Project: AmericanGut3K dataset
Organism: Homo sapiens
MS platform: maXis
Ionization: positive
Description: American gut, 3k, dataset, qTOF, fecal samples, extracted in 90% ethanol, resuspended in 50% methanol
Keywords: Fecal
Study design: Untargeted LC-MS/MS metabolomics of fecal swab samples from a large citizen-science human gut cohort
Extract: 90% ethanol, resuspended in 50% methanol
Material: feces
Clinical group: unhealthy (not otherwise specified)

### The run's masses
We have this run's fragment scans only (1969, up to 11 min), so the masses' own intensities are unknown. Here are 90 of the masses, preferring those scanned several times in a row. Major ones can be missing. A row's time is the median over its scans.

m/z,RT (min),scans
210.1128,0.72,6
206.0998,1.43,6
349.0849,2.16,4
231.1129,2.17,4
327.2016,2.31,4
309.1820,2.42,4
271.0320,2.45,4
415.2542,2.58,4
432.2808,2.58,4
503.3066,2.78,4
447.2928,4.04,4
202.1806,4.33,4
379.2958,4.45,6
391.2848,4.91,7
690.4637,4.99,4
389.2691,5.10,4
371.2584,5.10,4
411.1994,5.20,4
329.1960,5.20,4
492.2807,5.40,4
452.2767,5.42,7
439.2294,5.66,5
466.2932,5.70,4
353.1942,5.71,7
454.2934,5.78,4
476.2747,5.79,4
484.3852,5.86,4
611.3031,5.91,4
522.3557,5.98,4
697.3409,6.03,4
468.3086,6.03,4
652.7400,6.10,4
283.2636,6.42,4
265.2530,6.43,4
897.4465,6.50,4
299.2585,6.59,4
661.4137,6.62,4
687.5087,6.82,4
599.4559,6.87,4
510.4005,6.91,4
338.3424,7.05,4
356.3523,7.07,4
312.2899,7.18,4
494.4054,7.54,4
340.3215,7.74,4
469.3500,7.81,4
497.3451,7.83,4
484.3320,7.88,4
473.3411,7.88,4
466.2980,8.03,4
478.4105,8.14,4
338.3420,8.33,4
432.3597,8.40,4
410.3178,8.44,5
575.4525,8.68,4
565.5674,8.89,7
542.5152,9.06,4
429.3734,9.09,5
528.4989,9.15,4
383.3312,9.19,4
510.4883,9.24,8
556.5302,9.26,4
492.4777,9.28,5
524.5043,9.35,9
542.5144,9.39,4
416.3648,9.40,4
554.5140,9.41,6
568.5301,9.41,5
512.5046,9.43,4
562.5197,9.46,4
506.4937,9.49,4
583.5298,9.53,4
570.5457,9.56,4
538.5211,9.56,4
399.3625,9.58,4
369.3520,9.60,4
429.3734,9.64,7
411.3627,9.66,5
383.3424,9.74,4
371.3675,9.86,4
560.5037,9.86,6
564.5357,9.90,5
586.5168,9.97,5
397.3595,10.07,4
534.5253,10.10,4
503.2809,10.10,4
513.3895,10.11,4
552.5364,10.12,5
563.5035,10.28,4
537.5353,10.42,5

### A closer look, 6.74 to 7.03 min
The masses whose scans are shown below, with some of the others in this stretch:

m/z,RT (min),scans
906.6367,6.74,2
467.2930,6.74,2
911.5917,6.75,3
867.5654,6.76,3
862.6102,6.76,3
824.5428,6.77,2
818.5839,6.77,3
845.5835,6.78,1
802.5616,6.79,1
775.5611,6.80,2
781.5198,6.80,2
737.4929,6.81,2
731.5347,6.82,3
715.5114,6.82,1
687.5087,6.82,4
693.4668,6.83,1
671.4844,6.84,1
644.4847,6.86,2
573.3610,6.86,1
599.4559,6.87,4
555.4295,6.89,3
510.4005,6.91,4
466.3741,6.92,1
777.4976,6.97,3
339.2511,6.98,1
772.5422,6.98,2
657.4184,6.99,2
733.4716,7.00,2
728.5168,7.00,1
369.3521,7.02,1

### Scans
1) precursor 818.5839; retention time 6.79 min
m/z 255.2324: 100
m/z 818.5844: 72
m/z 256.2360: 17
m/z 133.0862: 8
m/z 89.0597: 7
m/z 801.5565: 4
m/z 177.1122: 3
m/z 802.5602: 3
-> Likely CCCCCCCCCCCCCC(=O)OCCOCCOCCOCCOCCOCCOCCOCCOCCOCCOCCOCCOCCO or a close isomer (C40H80O15, [M+NH4]+). Class: Fatty Acyls.
Fragment ions:
- m/z 89.0597 C4H9O2+
- m/z 133.0862 C6H13O3+
- m/z 255.2324 C16H31O2+
- m/z 801.5565 C40H81O15+
- m/z 818.5844 precursor

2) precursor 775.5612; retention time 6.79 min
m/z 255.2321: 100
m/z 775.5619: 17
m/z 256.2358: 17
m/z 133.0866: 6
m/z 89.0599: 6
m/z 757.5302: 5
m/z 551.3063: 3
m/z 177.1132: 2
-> Tentative composition C39H81O14+. The selected precursor is its M+2 isotope peak.

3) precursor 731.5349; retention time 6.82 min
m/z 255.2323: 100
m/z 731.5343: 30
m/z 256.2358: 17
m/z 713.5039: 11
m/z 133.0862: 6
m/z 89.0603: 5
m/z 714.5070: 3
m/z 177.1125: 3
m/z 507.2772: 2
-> Tentative composition C37H77O13+. The selected precursor is its M+2 isotope peak.

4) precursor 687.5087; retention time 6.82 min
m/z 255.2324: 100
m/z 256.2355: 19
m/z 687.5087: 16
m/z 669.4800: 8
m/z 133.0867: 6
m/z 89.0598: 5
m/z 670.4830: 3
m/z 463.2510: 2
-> Tentative composition C35H73O12+. The selected precursor is its M+2 isotope peak.

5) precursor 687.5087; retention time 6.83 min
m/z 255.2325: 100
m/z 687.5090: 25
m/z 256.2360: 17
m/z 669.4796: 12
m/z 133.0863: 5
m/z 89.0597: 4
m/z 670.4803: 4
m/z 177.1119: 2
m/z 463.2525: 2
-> Small ions: 133.0863 C6H13O3+. Tentative formulas, best first: C37H72N2O7P+, score 0.49. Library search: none.

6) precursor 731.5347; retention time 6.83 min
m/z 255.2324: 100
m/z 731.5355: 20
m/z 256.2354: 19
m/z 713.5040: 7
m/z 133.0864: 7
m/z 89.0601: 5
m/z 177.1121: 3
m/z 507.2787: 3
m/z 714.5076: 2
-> Tentative composition C37H77O13+. The selected precursor is its M+2 isotope peak.

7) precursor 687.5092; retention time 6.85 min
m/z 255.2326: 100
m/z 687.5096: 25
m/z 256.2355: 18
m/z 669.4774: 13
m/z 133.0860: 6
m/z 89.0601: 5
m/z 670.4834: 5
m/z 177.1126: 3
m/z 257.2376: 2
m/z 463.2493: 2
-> Tentative composition C35H73O12+. The selected precursor is its M+2 isotope peak.

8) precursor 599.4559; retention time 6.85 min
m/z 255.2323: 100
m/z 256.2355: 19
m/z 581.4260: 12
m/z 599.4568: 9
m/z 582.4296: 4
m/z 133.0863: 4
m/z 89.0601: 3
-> Tentative composition C31H65O10+. The selected precursor is its M+2 isotope peak.

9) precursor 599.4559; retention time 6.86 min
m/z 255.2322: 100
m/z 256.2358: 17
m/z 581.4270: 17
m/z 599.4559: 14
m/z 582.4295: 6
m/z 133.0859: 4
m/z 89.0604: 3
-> Tentative composition C31H65O10+. The selected precursor is its M+2 isotope peak.

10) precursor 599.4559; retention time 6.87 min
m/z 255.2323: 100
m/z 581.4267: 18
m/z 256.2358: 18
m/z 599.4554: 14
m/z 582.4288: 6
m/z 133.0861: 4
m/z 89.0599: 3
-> Tentative composition C31H65O10+. The selected precursor is its M+2 isotope peak.

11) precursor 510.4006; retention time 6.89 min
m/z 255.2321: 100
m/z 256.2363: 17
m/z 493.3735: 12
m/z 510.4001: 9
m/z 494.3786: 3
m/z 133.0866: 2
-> [M+NH4]+ of C26H52O8; a weak lead is CCCCCCCCCCCCCC(=O)OCCOCCOCCOCCOCCOCCO or something close to it. Class: Fatty Acyls.
Fragment ions:
- m/z 255.2321 C16H31O2+
- m/z 493.3735 C26H53O8+
- m/z 510.4001 precursor

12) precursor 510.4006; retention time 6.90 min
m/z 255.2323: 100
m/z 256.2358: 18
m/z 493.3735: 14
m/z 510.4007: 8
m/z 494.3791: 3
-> [M+NH4]+ of C26H52O8; a weak lead is CCCCCCCCCCCCCC(=O)OCCOCCOCCOCCOCCOCCO or something close to it. Class: Fatty Acyls.
Fragment ions:
- m/z 255.2323 C16H31O2+
- m/z 493.3735 C26H53O8+
- m/z 510.4007 precursor

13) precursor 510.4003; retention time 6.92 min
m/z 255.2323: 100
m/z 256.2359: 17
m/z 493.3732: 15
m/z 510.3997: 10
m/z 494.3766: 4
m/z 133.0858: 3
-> [M+NH4]+ of C26H52O8; a weak lead is CCCCCCCCCCCCCC(=O)OCCOCCOCCOCCOCCOCCO or something close to it. Class: Fatty Acyls.
Fragment ions:
- m/z 255.2323 C16H31O2+
- m/z 493.3732 C26H53O8+
- m/z 510.3997 precursor

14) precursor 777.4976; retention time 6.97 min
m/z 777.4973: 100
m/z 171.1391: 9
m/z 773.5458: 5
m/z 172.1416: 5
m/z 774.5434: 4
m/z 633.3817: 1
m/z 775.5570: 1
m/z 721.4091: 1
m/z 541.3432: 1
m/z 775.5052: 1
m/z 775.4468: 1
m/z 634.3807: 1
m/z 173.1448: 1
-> The ion is C38H74NaO14+. Another ion of the same compound would help confirm this.

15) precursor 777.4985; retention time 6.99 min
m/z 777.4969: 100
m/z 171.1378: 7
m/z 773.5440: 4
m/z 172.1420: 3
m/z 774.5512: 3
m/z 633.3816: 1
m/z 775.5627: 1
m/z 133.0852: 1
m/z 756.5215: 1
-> Tentative composition C38H74NaO14+.

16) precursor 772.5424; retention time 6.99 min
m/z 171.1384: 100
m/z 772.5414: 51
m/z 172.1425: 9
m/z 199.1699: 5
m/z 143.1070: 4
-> [M+NH4]+ of C38H74O14, probably CCCCCCCC(=O)OCCOCCOCCOCCOCCOCCOCCOCCOCCOCCOCCOC(=O)CCCCCCC.
Candidates for C38H74O14 [M+NH4]+, with the chance of each:
- CCCCCCCC(=O)OCCOCCOCCOCCOCCOCCOCCOCCOCCOCCOCCOC(=O)CCCCCCC: 72%
- CCCCCCCC(=O)OCCOCCOCCOCCOCCOCCOCCOCCOCCOCCOCCOC(=O)C(CC)CCCC: 6%
- CCCCC(CC)C(=O)OCCOCCOCCOCCOCCOCCOCCOCCOCCOCCOCCOC(=O)C(CC)CCCC: 4%
- other: 18%
Fragment ions:
- m/z 171.1384 C10H19O2+ (piece *CCOC(=O)CCCCCCC)
- m/z 199.1699 C12H23O2+
- m/z 772.5414 precursor

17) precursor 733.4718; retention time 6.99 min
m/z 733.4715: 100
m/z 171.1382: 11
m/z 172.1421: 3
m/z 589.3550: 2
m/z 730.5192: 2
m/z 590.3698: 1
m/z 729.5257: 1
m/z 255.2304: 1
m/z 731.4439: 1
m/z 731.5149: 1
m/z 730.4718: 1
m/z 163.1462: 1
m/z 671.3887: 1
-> Likely formula C36H70O13 ([M+Na]+, ion C36H70NaO13+).
Candidates for C36H70O13 [M+Na]+, with the chance of each:
- CCCCCCCC(=O)OCCOCCOCCOCCOCCOCCOCCOCCOCCOCCOC(=O)CCCCCCC: 26%
- CCCCC(CC)C(=O)OCCOCCOCCOCCOCCOCCOCCOCCOCCOCCOC(=O)C(CC)CCCC: 24%
- CCCCCCCC(=O)OCCOCCOCCOCCOCCOCCOCCOCCOCCOCCOC(=O)C(CC)CCCC: 11%
- other: 39%
Fragment ions:
- m/z 171.1382 C10H19O2+
- m/z 589.3550 C28H54NaO11+
- m/z 733.4715 precursor

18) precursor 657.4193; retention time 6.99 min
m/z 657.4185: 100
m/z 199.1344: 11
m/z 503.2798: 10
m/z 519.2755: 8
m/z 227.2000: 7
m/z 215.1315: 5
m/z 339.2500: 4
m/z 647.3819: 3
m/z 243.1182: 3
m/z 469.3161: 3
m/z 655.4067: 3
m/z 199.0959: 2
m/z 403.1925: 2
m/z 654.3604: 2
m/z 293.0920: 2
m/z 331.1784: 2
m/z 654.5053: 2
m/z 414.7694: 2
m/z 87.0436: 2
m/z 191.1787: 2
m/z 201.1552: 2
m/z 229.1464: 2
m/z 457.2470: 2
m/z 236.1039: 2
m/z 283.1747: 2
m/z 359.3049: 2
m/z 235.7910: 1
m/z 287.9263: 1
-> Small ions: 87.0436 C4H7O2+. Formula: undetermined. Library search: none.

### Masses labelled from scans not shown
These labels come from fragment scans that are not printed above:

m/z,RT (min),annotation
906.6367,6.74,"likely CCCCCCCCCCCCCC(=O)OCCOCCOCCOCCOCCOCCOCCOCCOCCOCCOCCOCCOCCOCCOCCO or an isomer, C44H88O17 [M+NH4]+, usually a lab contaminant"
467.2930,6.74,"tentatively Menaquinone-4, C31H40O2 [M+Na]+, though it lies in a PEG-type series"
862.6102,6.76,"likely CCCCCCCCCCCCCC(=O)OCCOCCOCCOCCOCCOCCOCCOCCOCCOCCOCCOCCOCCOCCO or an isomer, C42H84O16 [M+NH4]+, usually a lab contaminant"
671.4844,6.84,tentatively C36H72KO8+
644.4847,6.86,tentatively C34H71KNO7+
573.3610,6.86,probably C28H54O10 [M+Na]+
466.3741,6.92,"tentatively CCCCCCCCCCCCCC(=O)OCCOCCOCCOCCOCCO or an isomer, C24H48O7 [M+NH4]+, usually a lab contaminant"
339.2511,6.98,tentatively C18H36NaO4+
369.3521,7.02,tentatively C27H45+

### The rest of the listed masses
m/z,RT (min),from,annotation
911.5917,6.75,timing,"probably [M+Na]+ of the molecule that gives 906.6367 (C44H88O17), usually a lab contaminant"
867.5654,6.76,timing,"probably [M+Na]+ of the molecule that gives 862.6102 (C42H84O16), usually a lab contaminant"
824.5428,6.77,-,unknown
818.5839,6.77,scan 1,"likely CCCCCCCCCCCCCC(=O)OCCOCCOCCOCCOCCOCCOCCOCCOCCOCCOCCOCCOCCO or an isomer, C40H80O15 [M+NH4]+, usually a lab contaminant"
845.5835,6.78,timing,"probably [M+H]+ of the molecule that gives 862.6102 (C42H84O16), usually a lab contaminant"
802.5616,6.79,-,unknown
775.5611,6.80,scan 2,perhaps an isotope peak of C39H81O14+
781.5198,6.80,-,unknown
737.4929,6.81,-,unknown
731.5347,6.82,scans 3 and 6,perhaps an isotope peak of C37H77O13+
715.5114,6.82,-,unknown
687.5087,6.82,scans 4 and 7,perhaps an isotope peak of C35H73O12+
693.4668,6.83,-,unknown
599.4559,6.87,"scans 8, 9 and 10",perhaps an isotope peak of C31H65O10+
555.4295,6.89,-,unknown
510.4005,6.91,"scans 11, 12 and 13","tentatively CCCCCCCCCCCCCC(=O)OCCOCCOCCOCCOCCOCCO or an isomer, C26H52O8 [M+NH4]+, usually a lab contaminant"
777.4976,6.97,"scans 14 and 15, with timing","probably [M+Na]+ of the molecule that gives 772.5422 (C38H74O14), usually a lab contaminant"
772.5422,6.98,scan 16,"likely CCCCCCCC(=O)OCCOCCOCCOCCOCCOCCOCCOCCOCCOCCOCCOC(=O)CCCCCCC, C38H74O14 [M+NH4]+, usually a lab contaminant"
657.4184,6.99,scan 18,unknown
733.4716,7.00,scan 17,probably C36H70O13 [M+Na]+
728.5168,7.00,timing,probably [M+NH4]+ of the molecule that gives 733.4716 (C36H70O13)

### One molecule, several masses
- At 6.74 min, 2 masses probably come from one molecule, likely CCCCCCCCCCCCCC(=O)OCCOCCOCCOCCOCCOCCOCCOCCOCCOCCOCCOCCOCCOCCOCCO or an isomer (C44H88O17), usually a lab contaminant: 906.6367 [M+NH4]+ and 911.5917 [M+Na]+.
- At 6.76 min, 3 masses probably come from one molecule, likely CCCCCCCCCCCCCC(=O)OCCOCCOCCOCCOCCOCCOCCOCCOCCOCCOCCOCCOCCOCCO or an isomer (C42H84O16), usually a lab contaminant: 862.6102 [M+NH4]+, 845.5835 [M+H]+ and 867.5654 [M+Na]+.
- At 6.98 min, 2 masses probably come from one molecule, likely CCCCCCCC(=O)OCCOCCOCCOCCOCCOCCOCCOCCOCCOCCOCCOC(=O)CCCCCCC (C38H74O14), usually a lab contaminant: 772.5422 [M+NH4]+ and 777.4976 [M+Na]+.
- At 7.00 min, 2 masses probably come from one molecule, C36H70O13: 733.4716 [M+Na]+ and 728.5168 [M+NH4]+.